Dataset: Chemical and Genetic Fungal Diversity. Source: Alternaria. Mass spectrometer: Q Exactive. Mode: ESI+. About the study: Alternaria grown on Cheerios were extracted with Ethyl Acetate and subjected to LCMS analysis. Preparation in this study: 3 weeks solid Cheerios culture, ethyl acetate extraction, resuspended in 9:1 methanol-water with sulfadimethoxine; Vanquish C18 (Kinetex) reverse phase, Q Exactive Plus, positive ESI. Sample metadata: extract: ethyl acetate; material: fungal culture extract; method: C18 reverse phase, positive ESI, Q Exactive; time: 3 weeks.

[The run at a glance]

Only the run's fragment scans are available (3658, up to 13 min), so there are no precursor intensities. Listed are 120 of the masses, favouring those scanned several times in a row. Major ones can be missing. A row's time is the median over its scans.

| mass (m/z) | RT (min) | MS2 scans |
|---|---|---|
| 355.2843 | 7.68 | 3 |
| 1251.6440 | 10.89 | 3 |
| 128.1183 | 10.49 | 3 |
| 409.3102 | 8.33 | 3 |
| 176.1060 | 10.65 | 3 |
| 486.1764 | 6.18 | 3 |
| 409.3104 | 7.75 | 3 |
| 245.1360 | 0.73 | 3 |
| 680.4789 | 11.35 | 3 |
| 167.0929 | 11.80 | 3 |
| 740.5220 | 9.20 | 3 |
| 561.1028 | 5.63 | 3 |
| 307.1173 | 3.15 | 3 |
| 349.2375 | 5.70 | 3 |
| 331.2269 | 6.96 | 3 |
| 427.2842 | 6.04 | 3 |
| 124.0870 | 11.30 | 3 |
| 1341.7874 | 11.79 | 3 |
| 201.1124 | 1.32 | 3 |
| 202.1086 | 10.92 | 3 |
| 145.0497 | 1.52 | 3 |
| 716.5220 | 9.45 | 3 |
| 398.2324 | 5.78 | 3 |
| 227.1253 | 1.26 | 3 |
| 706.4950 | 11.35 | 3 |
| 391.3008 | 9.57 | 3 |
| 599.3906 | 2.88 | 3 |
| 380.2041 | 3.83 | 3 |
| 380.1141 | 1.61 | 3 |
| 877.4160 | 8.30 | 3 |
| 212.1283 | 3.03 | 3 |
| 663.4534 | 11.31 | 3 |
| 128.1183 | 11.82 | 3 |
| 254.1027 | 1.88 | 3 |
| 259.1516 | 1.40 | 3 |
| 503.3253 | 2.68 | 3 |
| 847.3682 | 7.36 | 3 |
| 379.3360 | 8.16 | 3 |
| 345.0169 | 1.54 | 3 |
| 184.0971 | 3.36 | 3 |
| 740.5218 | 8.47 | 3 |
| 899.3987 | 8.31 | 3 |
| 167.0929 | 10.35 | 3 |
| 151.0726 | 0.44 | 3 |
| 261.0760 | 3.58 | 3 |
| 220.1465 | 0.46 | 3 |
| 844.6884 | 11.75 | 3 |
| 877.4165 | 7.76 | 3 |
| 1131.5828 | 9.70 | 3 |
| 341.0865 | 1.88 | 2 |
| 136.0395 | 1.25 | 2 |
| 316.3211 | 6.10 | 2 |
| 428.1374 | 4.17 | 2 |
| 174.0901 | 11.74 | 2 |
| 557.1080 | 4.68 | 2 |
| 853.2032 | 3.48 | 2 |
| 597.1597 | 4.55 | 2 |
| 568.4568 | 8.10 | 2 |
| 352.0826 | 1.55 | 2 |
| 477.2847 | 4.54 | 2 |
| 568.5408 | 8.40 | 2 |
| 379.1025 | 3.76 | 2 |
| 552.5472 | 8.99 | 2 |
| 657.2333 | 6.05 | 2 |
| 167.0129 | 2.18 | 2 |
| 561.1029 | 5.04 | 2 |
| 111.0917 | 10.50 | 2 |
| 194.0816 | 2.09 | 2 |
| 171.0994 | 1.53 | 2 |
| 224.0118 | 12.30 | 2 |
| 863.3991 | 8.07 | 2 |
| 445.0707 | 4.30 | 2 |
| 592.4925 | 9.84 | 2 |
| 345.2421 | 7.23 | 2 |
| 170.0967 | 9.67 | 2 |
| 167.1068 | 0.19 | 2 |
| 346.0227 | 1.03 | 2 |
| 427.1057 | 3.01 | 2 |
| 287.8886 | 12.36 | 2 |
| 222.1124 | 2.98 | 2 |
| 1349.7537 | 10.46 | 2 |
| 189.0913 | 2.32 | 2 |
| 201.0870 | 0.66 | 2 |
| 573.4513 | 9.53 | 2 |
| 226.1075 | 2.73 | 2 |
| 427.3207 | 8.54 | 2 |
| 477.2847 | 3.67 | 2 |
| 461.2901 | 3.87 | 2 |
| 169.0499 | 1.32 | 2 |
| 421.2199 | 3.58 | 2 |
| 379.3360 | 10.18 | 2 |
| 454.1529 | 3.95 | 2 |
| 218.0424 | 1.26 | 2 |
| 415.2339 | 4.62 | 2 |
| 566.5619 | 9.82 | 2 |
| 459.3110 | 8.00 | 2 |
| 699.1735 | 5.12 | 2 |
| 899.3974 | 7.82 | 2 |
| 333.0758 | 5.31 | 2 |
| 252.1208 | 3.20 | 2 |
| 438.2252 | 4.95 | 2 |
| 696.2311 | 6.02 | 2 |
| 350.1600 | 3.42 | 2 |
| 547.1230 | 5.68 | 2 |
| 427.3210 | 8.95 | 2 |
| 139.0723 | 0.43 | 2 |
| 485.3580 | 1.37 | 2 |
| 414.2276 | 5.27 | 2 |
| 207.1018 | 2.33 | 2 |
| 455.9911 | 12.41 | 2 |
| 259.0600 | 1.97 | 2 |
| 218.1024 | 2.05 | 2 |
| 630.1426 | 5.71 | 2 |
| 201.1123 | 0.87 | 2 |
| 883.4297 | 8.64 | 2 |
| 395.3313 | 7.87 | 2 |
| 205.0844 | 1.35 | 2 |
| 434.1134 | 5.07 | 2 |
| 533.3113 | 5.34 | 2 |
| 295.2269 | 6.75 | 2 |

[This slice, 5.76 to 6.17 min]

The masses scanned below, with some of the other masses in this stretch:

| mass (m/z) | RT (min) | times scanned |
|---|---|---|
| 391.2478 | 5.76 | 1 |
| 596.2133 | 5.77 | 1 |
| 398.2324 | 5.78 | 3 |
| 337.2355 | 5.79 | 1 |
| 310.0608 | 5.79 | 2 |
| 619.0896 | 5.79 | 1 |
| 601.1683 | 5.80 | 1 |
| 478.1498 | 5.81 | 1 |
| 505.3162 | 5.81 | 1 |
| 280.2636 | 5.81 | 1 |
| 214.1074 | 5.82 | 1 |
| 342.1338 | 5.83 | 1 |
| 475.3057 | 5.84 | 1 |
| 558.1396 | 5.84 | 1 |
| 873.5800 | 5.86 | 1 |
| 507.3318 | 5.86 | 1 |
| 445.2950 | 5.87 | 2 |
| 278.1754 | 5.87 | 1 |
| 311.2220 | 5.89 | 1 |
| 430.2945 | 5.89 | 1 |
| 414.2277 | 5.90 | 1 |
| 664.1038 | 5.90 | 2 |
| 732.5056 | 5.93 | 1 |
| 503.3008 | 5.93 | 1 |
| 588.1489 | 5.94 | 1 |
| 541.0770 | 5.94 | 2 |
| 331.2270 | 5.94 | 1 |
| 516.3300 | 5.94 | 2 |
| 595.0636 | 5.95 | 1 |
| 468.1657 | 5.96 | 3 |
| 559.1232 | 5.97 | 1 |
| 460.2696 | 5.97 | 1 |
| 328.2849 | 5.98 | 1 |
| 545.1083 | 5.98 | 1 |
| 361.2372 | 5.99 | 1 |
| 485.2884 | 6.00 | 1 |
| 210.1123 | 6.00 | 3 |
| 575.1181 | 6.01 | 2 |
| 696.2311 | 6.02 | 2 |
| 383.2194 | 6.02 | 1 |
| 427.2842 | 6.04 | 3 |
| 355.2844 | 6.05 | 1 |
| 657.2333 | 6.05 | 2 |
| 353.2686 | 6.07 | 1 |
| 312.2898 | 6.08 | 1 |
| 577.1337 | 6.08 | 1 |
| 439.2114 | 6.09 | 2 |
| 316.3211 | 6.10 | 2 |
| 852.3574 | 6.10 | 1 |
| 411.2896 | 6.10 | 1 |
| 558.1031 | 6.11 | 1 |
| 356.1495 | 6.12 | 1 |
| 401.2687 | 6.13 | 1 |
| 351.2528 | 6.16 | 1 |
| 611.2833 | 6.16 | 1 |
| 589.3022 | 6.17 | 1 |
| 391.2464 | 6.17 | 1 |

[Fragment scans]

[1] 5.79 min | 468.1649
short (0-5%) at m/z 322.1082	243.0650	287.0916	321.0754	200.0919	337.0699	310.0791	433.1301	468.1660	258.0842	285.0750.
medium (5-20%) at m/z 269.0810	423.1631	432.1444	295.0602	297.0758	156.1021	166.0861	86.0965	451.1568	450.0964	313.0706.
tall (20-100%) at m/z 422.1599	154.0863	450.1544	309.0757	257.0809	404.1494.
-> Composition C25H26NO8+; not identified further. (p = 0.99).
Peaks:
- m/z 86.0965 C5H12N+
- m/z 154.0863 C8H12NO2+
- m/z 156.1021 C8H14NO2+
- m/z 166.0861 C9H12NO2+
- m/z 200.0919 C9H14NO4+
- m/z 243.0650 C14H11O4+
- m/z 257.0809 C15H13O4+
- m/z 269.0810 C16H13O4+
- m/z 287.0916 C16H15O5+
- m/z 295.0602 C17H11O5+
- m/z 297.0758 C17H13O5+
- m/z 309.0757 C18H13O5+
- m/z 313.0706 C17H13O6+
- m/z 321.0754 C19H13O5+
- m/z 322.1082 C19H16NO4+
- m/z 337.0699 C19H13O6+
- m/z 404.1494 C24H22NO5+ (CH2O2 + H2O lost)
- m/z 422.1599 C24H24NO6+ (CH2O2 lost)
- m/z 432.1444 C25H22NO6+ (2 H2O lost)
- m/z 433.1301 C25H21O7+ (H2O + NH3 lost)
- m/z 450.1544 C25H24NO7+ (H2O lost)
- m/z 468.1660 precursor

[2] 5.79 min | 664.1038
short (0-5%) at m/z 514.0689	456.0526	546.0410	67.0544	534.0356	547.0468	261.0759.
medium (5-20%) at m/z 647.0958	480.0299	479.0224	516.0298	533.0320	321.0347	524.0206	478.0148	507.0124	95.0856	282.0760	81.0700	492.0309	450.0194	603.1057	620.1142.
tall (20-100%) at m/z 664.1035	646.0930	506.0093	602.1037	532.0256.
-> The ion is best explained as C26H32BrFNO13+.
Peaks:
- m/z 67.0544 C5H7+
- m/z 81.0700 C6H9+
- m/z 95.0856 C7H11+
- m/z 282.0760 C16H12NO4+
- m/z 456.0526 C12H24BrFNO11+
- m/z 478.0148 C17H18BrFNO9+
- m/z 492.0309 C18H20BrFNO9+
- m/z 506.0093 C18H18BrFNO10+
- m/z 524.0206 C18H20BrFNO11+
- m/z 602.1037 C25H30BrFNO10+ (CH2O3 lost)
- m/z 620.1142 C25H32BrFNO11+ (CO2 lost)
- m/z 646.0930 C26H30BrFNO12+ (H2O lost)
- m/z 664.1035 precursor

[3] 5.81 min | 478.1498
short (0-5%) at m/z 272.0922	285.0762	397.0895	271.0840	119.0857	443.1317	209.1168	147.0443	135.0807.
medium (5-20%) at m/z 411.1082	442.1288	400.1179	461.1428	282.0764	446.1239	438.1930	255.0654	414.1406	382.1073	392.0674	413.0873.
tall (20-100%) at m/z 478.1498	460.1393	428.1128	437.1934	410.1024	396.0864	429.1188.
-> Likely formula C26H23NO8 ([M+H]+, ion C26H24NO8+). (p = 0.94).
Peaks:
- m/z 119.0857 C9H11+
- m/z 255.0654 C15H11O4+
- m/z 272.0922 C15H14NO4+
- m/z 282.0764 C16H12NO4+
- m/z 285.0762 C16H13O5+
- m/z 382.1073 C24H16NO4+
- m/z 396.0864 C24H14NO5+
- m/z 400.1179 C24H18NO5+ (C2H6O3 lost)
- m/z 410.1024 C25H16NO5+
- m/z 428.1128 C25H18NO6+
- m/z 442.1288 C26H20NO6+ (2 H2O lost)
- m/z 446.1239 C25H20NO7+ (CH4O lost)
- m/z 460.1393 C26H22NO7+ (H2O lost)
- m/z 478.1498 precursor

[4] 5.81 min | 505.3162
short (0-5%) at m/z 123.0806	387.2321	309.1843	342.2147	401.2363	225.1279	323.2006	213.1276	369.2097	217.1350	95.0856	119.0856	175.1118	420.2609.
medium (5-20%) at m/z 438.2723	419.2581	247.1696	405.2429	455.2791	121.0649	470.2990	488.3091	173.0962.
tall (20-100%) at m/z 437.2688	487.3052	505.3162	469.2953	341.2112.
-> Likely formula C29H44O7 ([M+H]+, ion C29H45O7+). (p = 0.91).
Peaks:
- m/z 121.0649 C8H9O+
- m/z 123.0806 C8H11O+
- m/z 173.0962 C12H13O+
- m/z 247.1696 C16H23O2+
- m/z 341.2112 C22H29O3+
- m/z 387.2321 C27H31O2+
- m/z 405.2429 C27H33O3+
- m/z 419.2581 C28H35O3+
- m/z 437.2688 C28H37O4+
- m/z 455.2791 C28H39O5+
- m/z 469.2953 C29H41O5+ (2 H2O lost)
- m/z 487.3052 C29H43O6+ (H2O lost)
- m/z 505.3162 precursor

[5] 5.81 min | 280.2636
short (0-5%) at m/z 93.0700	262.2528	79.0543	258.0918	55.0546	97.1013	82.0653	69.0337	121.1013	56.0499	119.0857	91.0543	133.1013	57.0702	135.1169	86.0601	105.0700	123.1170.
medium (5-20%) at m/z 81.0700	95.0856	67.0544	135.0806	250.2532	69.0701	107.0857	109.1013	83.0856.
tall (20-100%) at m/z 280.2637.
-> Composition C18H34NO+; not identified further. (p = 0.99).
Peaks:
- m/z 55.0546 C4H7+
- m/z 56.0499 C3H6N+
- m/z 57.0702 C4H9+
- m/z 67.0544 C5H7+
- m/z 69.0337 C4H5O+
- m/z 69.0701 C5H9+
- m/z 79.0543 C6H7+
- m/z 81.0700 C6H9+
- m/z 82.0653 C5H8N+
- m/z 83.0856 C6H11+
- m/z 86.0601 C4H8NO+
- m/z 91.0543 C7H7+
- m/z 93.0700 C7H9+
- m/z 95.0856 C7H11+
- m/z 97.1013 C7H13+
- m/z 105.0700 C8H9+
- m/z 107.0857 C8H11+
- m/z 109.1013 C8H13+
- m/z 119.0857 C9H11+
- m/z 121.1013 C9H13+
- m/z 123.1170 C9H15+
- m/z 133.1013 C10H13+
- m/z 135.0806 C9H11O+
- m/z 135.1169 C10H15+
- m/z 250.2532 C17H32N+ (CH2O lost)
- m/z 262.2528 C18H32N+ (H2O lost)
- m/z 280.2637 precursor

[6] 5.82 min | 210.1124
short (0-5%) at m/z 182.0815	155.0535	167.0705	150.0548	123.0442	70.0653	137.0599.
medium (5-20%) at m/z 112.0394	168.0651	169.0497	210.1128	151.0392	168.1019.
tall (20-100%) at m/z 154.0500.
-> Composition C11H16NO3+; not identified further. (p = 1.00).
Peaks:
- m/z 112.0394 C5H6NO2+ (C6H10O lost)
- m/z 151.0392 C8H7O3+ (C3H9N lost)
- m/z 154.0500 C7H8NO3+ (C4H8 lost)
- m/z 167.0705 C9H11O3+ (C2H5N lost)
- m/z 168.0651 C8H10NO3+ (C3H6 lost)
- m/z 168.1019 C9H14NO2+ (C2H2O lost)
- m/z 182.0815 C9H12NO3+ (C2H4 lost)
- m/z 210.1128 precursor

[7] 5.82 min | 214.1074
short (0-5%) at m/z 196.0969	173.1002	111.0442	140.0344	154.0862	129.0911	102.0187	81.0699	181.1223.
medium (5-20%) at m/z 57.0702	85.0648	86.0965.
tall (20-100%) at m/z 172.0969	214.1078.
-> Composition C10H16NO4+; not identified further. (p = 1.00).
Peaks:
- m/z 57.0702 C4H9+
- m/z 85.0648 C5H9O+
- m/z 86.0965 C5H12N+
- m/z 172.0969 C8H14NO3+ (C2H2O lost)
- m/z 196.0969 C10H14NO3+ (H2O lost)
- m/z 214.1078 precursor

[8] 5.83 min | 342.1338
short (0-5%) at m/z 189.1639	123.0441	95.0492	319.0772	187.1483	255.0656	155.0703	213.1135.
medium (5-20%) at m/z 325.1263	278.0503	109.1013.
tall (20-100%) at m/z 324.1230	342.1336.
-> Likely formula C19H19NO5 ([M+H]+, ion C19H20NO5+). (p = 0.89).
Peaks:
- m/z 109.1013 C8H13+
- m/z 324.1230 C19H18NO4+ (H2O lost)
- m/z 342.1336 precursor

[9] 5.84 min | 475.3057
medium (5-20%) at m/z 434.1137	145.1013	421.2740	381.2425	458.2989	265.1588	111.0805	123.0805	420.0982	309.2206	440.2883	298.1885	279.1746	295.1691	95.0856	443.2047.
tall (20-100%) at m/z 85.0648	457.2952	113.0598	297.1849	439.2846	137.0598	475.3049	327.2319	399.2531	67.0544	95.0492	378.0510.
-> Composition C28H43O6+; not identified further. (p = 0.99).
Peaks:
- m/z 67.0544 C5H7+
- m/z 85.0648 C5H9O+
- m/z 95.0492 C6H7O+
- m/z 95.0856 C7H11+
- m/z 111.0805 C7H11O+
- m/z 113.0598 C6H9O2+
- m/z 123.0805 C8H11O+
- m/z 137.0598 C8H9O2+
- m/z 145.1013 C11H13+
- m/z 297.1849 C20H25O2+
- m/z 309.2206 C22H29O+
- m/z 327.2319 C22H31O2+
- m/z 381.2425 C25H33O3+
- m/z 399.2531 C25H35O4+ (C3H8O2 lost)
- m/z 421.2740 C28H37O3+ (3 H2O lost)
- m/z 439.2846 C28H39O4+ (2 H2O lost)
- m/z 457.2952 C28H41O5+ (H2O lost)
- m/z 475.3049 precursor

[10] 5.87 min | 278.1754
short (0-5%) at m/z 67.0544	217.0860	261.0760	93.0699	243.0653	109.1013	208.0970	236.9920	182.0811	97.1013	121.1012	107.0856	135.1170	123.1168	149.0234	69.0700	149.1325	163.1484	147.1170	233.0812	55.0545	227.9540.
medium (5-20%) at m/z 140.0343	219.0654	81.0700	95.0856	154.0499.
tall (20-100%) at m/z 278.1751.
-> Likely formula C16H23NO3 ([M+H]+, ion C16H24NO3+). (p = 0.93).
Possible structures for C16H23NO3 [M+H]+ (probability):
- Cordypyridone B, C=CC1(C)CC(C)CC(C)C1c1c(O)ccn(O)c1=O, p=11%
- CC1CC(C)C2c3c(ccn(O)c3=O)OC(C)C2(C)C1, p=7%
- C=CCC1CC(C)CC(C)C1c1c(O)ccn(O)c1=O, p=3%
- other, p=79%
Peaks:
- m/z 55.0545 C4H7+
- m/z 67.0544 C5H7+
- m/z 69.0700 C5H9+
- m/z 81.0700 C6H9+
- m/z 93.0699 C7H9+
- m/z 95.0856 C7H11+
- m/z 97.1013 C7H13+
- m/z 107.0856 C8H11+
- m/z 109.1013 C8H13+
- m/z 121.1012 C9H13+
- m/z 123.1168 C9H15+
- m/z 135.1170 C10H15+
- m/z 140.0343 C6H6NO3+
- m/z 147.1170 C11H15+
- m/z 149.0234 C8H5O3+
- m/z 149.1325 C11H17+
- m/z 154.0499 C7H8NO3+
- m/z 163.1484 C12H19+
- m/z 182.0811 C9H12NO3+ (C7H12 lost)
- m/z 208.0970 C11H14NO3+ (C5H10 lost)
- m/z 278.1751 precursor

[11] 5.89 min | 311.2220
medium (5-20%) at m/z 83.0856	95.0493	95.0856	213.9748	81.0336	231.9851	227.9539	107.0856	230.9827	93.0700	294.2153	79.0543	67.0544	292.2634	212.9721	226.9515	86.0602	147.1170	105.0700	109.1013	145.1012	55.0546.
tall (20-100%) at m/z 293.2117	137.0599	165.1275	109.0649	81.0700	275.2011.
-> Composition C18H31O4+; not identified further. (p = 1.00).
Peaks:
- m/z 55.0546 C4H7+
- m/z 67.0544 C5H7+
- m/z 79.0543 C6H7+
- m/z 81.0336 C5H5O+
- m/z 81.0700 C6H9+
- m/z 83.0856 C6H11+
- m/z 93.0700 C7H9+
- m/z 95.0493 C6H7O+
- m/z 95.0856 C7H11+
- m/z 105.0700 C8H9+
- m/z 107.0856 C8H11+
- m/z 109.0649 C7H9O+
- m/z 109.1013 C8H13+
- m/z 137.0599 C8H9O2+
- m/z 145.1012 C11H13+
- m/z 147.1170 C11H15+
- m/z 165.1275 C11H17O+
- m/z 275.2011 C18H27O2+ (2 H2O lost)
- m/z 293.2117 C18H29O3+ (H2O lost)

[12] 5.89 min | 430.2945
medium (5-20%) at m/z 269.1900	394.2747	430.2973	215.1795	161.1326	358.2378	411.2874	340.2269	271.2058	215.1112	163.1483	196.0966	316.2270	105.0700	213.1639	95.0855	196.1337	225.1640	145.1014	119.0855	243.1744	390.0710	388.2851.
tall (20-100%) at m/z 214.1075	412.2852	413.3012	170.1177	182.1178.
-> [M+H]+ of C26H39NO4; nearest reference CCC(C)c1c(O)c(C(=O)C2C3C(C)CC(C)CC3C=CC2C2(C)OC2C)c(O)n1C, or a close isomer.
Peaks:
- m/z 95.0855 C7H11+
- m/z 105.0700 C8H9+
- m/z 119.0855 C9H11+
- m/z 145.1014 C11H13+
- m/z 161.1326 C12H17+
- m/z 163.1483 C12H19+
- m/z 170.1177 C9H16NO2+
- m/z 182.1178 C10H16NO2+
- m/z 196.0966 C10H14NO3+
- m/z 196.1337 C11H18NO2+
- m/z 213.1639 C16H21+
- m/z 214.1075 C10H16NO4+
- m/z 215.1795 C16H23+
- m/z 225.1640 C17H21+
- m/z 243.1744 C17H23O+
- m/z 316.2270 C20H30NO2+
- m/z 340.2269 C22H30NO2+ (C4H10O2 lost)
- m/z 358.2378 C22H32NO3+ (C4H8O lost)
- m/z 388.2851 C24H38NO3+ (C2H2O lost)
- m/z 394.2747 C26H36NO2+ (2 H2O lost)
- m/z 412.2852 C26H38NO3+ (H2O lost)
- m/z 430.2973 precursor

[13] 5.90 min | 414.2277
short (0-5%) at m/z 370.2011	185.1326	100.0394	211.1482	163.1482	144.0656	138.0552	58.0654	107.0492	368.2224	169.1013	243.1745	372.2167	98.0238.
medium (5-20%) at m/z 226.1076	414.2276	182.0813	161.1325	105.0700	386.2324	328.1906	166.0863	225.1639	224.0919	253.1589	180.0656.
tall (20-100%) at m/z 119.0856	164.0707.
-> Composition C24H32NO5+; not identified further. (p = 0.98).
Peaks:
- m/z 100.0394 C4H6NO2+
- m/z 105.0700 C8H9+
- m/z 119.0856 C9H11+
- m/z 161.1325 C12H17+
- m/z 164.0707 C9H10NO2+
- m/z 166.0863 C9H12NO2+
- m/z 180.0656 C9H10NO3+
- m/z 182.0813 C9H12NO3+
- m/z 185.1326 C14H17+
- m/z 224.0919 C11H14NO4+
- m/z 225.1639 C17H21+
- m/z 226.1076 C11H16NO4+
- m/z 253.1589 C18H21O+
- m/z 328.1906 C20H26NO3+ (C4H6O2 lost)
- m/z 370.2011 C22H28NO4+ (C2H4O lost)
- m/z 386.2324 C23H32NO4+ (CO lost)
- m/z 414.2276 precursor

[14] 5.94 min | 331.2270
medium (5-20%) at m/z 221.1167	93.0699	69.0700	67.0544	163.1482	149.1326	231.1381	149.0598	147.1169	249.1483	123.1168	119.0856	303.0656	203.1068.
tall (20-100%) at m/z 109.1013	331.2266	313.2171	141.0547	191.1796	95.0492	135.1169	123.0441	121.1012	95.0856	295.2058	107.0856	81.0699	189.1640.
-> Composition C21H31O3+; not identified further. (p = 1.00).
Peaks:
- m/z 67.0544 C5H7+
- m/z 69.0700 C5H9+
- m/z 81.0699 C6H9+
- m/z 93.0699 C7H9+
- m/z 95.0492 C6H7O+
- m/z 95.0856 C7H11+
- m/z 107.0856 C8H11+
- m/z 109.1013 C8H13+
- m/z 119.0856 C9H11+
- m/z 121.1012 C9H13+
- m/z 123.0441 C7H7O2+
- m/z 123.1168 C9H15+
- m/z 135.1169 C10H15+
- m/z 141.0547 C7H9O3+
- m/z 147.1169 C11H15+
- m/z 149.0598 C9H9O2+
- m/z 149.1326 C11H17+
- m/z 163.1482 C12H19+
- m/z 189.1640 C14H21+
- m/z 191.1796 C14H23+
- m/z 203.1068 C13H15O2+
- m/z 221.1167 C13H17O3+
- m/z 231.1381 C15H19O2+
- m/z 249.1483 C15H21O3+ (C6H10 lost)
- m/z 295.2058 C21H27O+ (2 H2O lost)
- m/z 313.2171 C21H29O2+ (H2O lost)
- m/z 331.2266 precursor

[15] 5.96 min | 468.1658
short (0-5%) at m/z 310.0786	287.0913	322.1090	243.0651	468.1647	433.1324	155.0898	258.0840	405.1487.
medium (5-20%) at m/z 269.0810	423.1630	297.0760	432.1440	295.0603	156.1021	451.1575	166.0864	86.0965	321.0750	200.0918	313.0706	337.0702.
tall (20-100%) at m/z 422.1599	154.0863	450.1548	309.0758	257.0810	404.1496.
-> Composition C25H26NO8+; not identified further. (p = 0.99).
Peaks:
- m/z 86.0965 C5H12N+
- m/z 154.0863 C8H12NO2+
- m/z 156.1021 C8H14NO2+
- m/z 166.0864 C9H12NO2+
- m/z 200.0918 C9H14NO4+
- m/z 243.0651 C14H11O4+
- m/z 257.0810 C15H13O4+
- m/z 269.0810 C16H13O4+
- m/z 287.0913 C16H15O5+
- m/z 295.0603 C17H11O5+
- m/z 297.0760 C17H13O5+
- m/z 309.0758 C18H13O5+
- m/z 313.0706 C17H13O6+
- m/z 321.0750 C19H13O5+
- m/z 337.0702 C19H13O6+
- m/z 404.1496 C24H22NO5+ (CH2O2 + H2O lost)
- m/z 422.1599 C24H24NO6+ (CH2O2 lost)
- m/z 432.1440 C25H22NO6+ (2 H2O lost)
- m/z 450.1548 C25H24NO7+ (H2O lost)
- m/z 468.1647 precursor

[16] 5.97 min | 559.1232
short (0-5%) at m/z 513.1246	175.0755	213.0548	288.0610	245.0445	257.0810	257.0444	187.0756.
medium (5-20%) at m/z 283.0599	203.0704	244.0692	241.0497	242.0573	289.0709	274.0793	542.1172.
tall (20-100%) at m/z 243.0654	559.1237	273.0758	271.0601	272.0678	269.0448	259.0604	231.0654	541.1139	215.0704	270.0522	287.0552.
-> Best ion formula, uncertain: C30H23O11+. (p = 0.82).
Peaks:
- m/z 175.0755 C11H11O2+
- m/z 203.0704 C12H11O3+
- m/z 213.0548 C13H9O3+
- m/z 215.0704 C13H11O3+
- m/z 231.0654 C13H11O4+
- m/z 241.0497 C14H9O4+
- m/z 243.0654 C14H11O4+
- m/z 259.0604 C14H11O5+
- m/z 269.0448 C15H9O5+
- m/z 270.0522 C15H10O5+•
- m/z 271.0601 C15H11O5+
- m/z 272.0678 C15H12O5+•
- m/z 273.0758 C15H13O5+
- m/z 283.0599 C16H11O5+
- m/z 287.0552 C15H11O6+
- m/z 289.0709 C15H13O6+
- m/z 541.1139 C30H21O10+ (H2O lost)
- m/z 559.1237 precursor

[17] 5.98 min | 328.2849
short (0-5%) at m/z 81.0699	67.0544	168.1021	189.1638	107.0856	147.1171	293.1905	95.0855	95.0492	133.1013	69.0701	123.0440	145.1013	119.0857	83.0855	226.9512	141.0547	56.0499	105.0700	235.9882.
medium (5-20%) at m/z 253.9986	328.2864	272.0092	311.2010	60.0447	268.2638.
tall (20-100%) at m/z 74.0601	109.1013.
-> Composition C19H38NO3+; not identified further. (p = 0.99).
Peaks:
- m/z 60.0447 C2H6NO+
- m/z 67.0544 C5H7+
- m/z 74.0601 C3H8NO+
- m/z 81.0699 C6H9+
- m/z 107.0856 C8H11+
- m/z 109.1013 C8H13+
- m/z 147.1171 C11H15+
- m/z 168.1021 C9H14NO2+
- m/z 268.2638 C17H34NO+ (C2H4O2 lost)
- m/z 328.2864 precursor

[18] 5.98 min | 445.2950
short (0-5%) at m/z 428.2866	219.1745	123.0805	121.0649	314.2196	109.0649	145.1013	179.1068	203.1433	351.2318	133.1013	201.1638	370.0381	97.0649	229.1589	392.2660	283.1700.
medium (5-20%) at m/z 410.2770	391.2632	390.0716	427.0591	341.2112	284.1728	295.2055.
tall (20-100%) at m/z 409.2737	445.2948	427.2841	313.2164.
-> Composition C27H41O5+; not identified further. (p = 1.00).
Peaks:
- m/z 219.1745 C15H23O+
- m/z 295.2055 C21H27O+
- m/z 313.2164 C21H29O2+
- m/z 341.2112 C22H29O3+
- m/z 391.2632 C27H35O2+ (3 H2O lost)
- m/z 409.2737 C27H37O3+ (2 H2O lost)
- m/z 427.2841 C27H39O4+ (H2O lost)
- m/z 445.2948 precursor

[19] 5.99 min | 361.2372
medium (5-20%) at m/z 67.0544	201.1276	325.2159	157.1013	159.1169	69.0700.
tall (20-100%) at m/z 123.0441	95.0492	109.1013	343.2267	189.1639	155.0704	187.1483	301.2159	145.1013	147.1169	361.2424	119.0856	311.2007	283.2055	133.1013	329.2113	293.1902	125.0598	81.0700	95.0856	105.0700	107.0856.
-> Composition C22H33O4+; not identified further. (p = 1.00).
Peaks:
- m/z 67.0544 C5H7+
- m/z 69.0700 C5H9+
- m/z 81.0700 C6H9+
- m/z 95.0492 C6H7O+
- m/z 95.0856 C7H11+
- m/z 105.0700 C8H9+
- m/z 107.0856 C8H11+
- m/z 109.1013 C8H13+
- m/z 119.0856 C9H11+
- m/z 123.0441 C7H7O2+
- m/z 125.0598 C7H9O2+
- m/z 133.1013 C10H13+
- m/z 145.1013 C11H13+
- m/z 147.1169 C11H15+
- m/z 155.0704 C8H11O3+
- m/z 157.1013 C12H13+
- m/z 159.1169 C12H15+
- m/z 187.1483 C14H19+
- m/z 189.1639 C14H21+
- m/z 201.1276 C14H17O+
- m/z 283.2055 C20H27O+ (C2H6O3 lost)
- m/z 293.1902 C21H25O+
- m/z 301.2159 C20H29O2+ (C2H4O2 lost)
- m/z 311.2007 C21H27O2+
- m/z 325.2159 C22H29O2+ (2 H2O lost)
- m/z 329.2113 C21H29O3+ (CH4O lost)
- m/z 343.2267 C22H31O3+ (H2O lost)

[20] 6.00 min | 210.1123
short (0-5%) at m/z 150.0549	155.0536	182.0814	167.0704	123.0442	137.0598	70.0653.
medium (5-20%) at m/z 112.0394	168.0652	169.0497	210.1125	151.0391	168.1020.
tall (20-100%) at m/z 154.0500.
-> Composition C11H16NO3+; not identified further. (p = 1.00).
Peaks:
- m/z 112.0394 C5H6NO2+ (C6H10O lost)
- m/z 150.0549 C8H8NO2+ (C3H8O lost)
- m/z 151.0391 C8H7O3+ (C3H9N lost)
- m/z 154.0500 C7H8NO3+ (C4H8 lost)
- m/z 168.0652 C8H10NO3+ (C3H6 lost)
- m/z 168.1020 C9H14NO2+ (C2H2O lost)
- m/z 182.0814 C9H12NO3+ (C2H4 lost)
- m/z 210.1125 precursor

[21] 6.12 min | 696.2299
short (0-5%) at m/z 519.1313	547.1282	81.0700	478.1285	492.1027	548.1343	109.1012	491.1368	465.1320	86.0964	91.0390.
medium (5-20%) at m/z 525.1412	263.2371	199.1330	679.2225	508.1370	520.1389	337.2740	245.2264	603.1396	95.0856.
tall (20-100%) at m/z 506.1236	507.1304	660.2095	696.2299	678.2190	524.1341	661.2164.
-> Neutral losses: H2O to 678.2190, 2 H2O to 660.2095. Low-mass fragments fit 95.0856 C7H11+.

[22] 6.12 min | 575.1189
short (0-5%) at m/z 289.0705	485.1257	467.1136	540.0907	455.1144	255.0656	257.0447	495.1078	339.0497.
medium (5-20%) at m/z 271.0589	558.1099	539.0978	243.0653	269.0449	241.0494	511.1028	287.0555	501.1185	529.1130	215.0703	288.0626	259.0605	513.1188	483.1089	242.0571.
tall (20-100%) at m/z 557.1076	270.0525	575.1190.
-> Composition C30H23O12+; not identified further. (p = 0.99).
Peaks:
- m/z 215.0703 C13H11O3+
- m/z 241.0494 C14H9O4+
- m/z 243.0653 C14H11O4+
- m/z 255.0656 C15H11O4+
- m/z 259.0605 C14H11O5+
- m/z 269.0449 C15H9O5+
- m/z 270.0525 C15H10O5+•
- m/z 287.0555 C15H11O6+
- m/z 289.0705 C15H13O6+
- m/z 455.1144 C27H19O7+
- m/z 467.1136 C28H19O7+
- m/z 483.1089 C28H19O8+ (C2H4O4 lost)
- m/z 501.1185 C28H21O9+ (C2H2O3 lost)
- m/z 511.1028 C29H19O9+ (CH2O2 + H2O lost)
- m/z 513.1188 C29H21O9+ (CH2O3 lost)
- m/z 529.1130 C29H21O10+ (CH2O2 lost)
- m/z 539.0978 C30H19O10+ (2 H2O lost)
- m/z 557.1076 C30H21O11+ (H2O lost)
- m/z 575.1190 precursor

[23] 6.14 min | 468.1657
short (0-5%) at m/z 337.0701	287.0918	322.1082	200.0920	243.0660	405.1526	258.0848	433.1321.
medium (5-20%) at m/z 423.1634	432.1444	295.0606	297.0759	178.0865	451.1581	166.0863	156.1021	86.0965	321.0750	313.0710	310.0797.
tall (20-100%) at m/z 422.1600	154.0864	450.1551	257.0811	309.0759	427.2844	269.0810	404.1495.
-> Composition C25H26NO8+; not identified further. (p = 0.99).
Peaks:
- m/z 86.0965 C5H12N+
- m/z 154.0864 C8H12NO2+
- m/z 156.1021 C8H14NO2+
- m/z 166.0863 C9H12NO2+
- m/z 178.0865 C10H12NO2+
- m/z 200.0920 C9H14NO4+
- m/z 243.0660 C14H11O4+
- m/z 257.0811 C15H13O4+
- m/z 269.0810 C16H13O4+
- m/z 287.0918 C16H15O5+
- m/z 295.0606 C17H11O5+
- m/z 297.0759 C17H13O5+
- m/z 309.0759 C18H13O5+
- m/z 313.0710 C17H13O6+
- m/z 321.0750 C19H13O5+
- m/z 322.1082 C19H16NO4+
- m/z 337.0701 C19H13O6+
- m/z 404.1495 C24H22NO5+ (CH2O2 + H2O lost)
- m/z 422.1600 C24H24NO6+ (CH2O2 lost)
- m/z 432.1444 C25H22NO6+ (2 H2O lost)
- m/z 450.1551 C25H24NO7+ (H2O lost)

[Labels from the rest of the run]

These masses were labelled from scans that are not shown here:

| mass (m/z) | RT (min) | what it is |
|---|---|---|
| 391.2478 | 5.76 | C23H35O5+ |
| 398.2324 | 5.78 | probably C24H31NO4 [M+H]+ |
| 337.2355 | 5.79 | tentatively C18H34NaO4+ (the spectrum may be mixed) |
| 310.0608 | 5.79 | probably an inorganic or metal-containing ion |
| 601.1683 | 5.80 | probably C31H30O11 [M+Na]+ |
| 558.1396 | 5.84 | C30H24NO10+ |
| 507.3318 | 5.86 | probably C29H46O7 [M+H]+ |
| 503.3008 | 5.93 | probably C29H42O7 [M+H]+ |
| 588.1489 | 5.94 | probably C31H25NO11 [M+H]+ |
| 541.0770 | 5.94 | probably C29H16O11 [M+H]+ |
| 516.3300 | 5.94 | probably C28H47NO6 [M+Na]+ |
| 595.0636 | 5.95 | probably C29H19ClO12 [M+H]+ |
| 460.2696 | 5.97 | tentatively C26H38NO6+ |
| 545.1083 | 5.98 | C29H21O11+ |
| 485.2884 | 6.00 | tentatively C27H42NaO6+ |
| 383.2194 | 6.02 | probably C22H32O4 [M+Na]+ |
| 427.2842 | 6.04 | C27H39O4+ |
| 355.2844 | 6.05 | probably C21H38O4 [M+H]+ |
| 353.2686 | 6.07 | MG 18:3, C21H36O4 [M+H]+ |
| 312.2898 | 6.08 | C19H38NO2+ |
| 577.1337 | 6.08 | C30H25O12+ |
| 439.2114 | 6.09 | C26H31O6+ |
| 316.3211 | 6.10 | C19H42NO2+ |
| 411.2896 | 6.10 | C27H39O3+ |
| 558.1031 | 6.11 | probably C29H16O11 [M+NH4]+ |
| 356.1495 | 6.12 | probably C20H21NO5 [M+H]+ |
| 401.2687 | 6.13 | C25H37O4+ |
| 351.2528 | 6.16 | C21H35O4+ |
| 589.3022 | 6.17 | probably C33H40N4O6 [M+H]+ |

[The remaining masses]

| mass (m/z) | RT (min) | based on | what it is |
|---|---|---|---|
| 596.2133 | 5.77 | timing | probably [M+NH4]+ of the molecule that gives 601.1683 (C31H30O11) |
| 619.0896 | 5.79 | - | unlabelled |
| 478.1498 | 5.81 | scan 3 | probably C26H23NO8 [M+H]+ |
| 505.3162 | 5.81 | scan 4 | probably C29H44O7 [M+H]+ |
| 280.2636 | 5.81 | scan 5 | C18H34NO+ |
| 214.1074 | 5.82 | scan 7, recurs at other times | C10H16NO4+ (perhaps background, or a peak's tail) |
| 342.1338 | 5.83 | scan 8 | probably C19H19NO5 [M+H]+ |
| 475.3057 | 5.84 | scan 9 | C28H43O6+ |
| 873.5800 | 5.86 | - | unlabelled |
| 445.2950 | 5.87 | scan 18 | C27H41O5+ |
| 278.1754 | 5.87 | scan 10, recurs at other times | probably C16H23NO3 [M+H]+ (perhaps background, or a peak's tail) |
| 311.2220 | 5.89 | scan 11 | C18H31O4+ |
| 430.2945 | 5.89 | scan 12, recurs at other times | tentatively CCC(C)c1c(O)c(C(=O)C2C3C(C)CC(C)CC3C=CC2C2(C)OC2C)c(O)n1C or an isomer, C26H39NO4 [M+H]+ (perhaps background, or a peak's tail) |
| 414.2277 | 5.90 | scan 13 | C24H32NO5+ |
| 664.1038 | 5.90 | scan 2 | C26H32BrFNO13+ |
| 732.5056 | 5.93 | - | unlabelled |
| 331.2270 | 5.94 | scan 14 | C21H31O3+ |
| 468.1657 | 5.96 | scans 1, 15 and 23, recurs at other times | C25H26NO8+ (perhaps background, or a peak's tail) |
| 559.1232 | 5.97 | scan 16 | tentatively C30H23O11+ |
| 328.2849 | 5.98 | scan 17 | C19H38NO3+ |
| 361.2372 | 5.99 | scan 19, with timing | probably [M+H]+ of the molecule that gives 383.2194 (C22H32O4) |
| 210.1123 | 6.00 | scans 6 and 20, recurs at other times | C11H16NO3+ (perhaps background, or a peak's tail) |
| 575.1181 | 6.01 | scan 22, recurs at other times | C30H23O12+ (perhaps background, or a peak's tail) |
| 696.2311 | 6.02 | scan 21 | unlabelled |
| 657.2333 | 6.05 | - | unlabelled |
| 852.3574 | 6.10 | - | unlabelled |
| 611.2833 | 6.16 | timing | probably [M+Na]+ of the molecule that gives 589.3022 (C33H40N4O6) |
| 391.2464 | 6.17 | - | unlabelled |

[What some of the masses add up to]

- At 5.80 min, 2 masses probably come from one molecule, C31H30O11: 601.1683 [M+Na]+ and 596.2133 [M+NH4]+.
- At 6.02 min, 2 masses probably come from one molecule, C22H32O4: 383.2194 [M+Na]+ and 361.2372 [M+H]+.
- At 6.17 min, 2 masses probably come from one molecule, C33H40N4O6: 589.3022 [M+H]+ and 611.2833 [M+Na]+.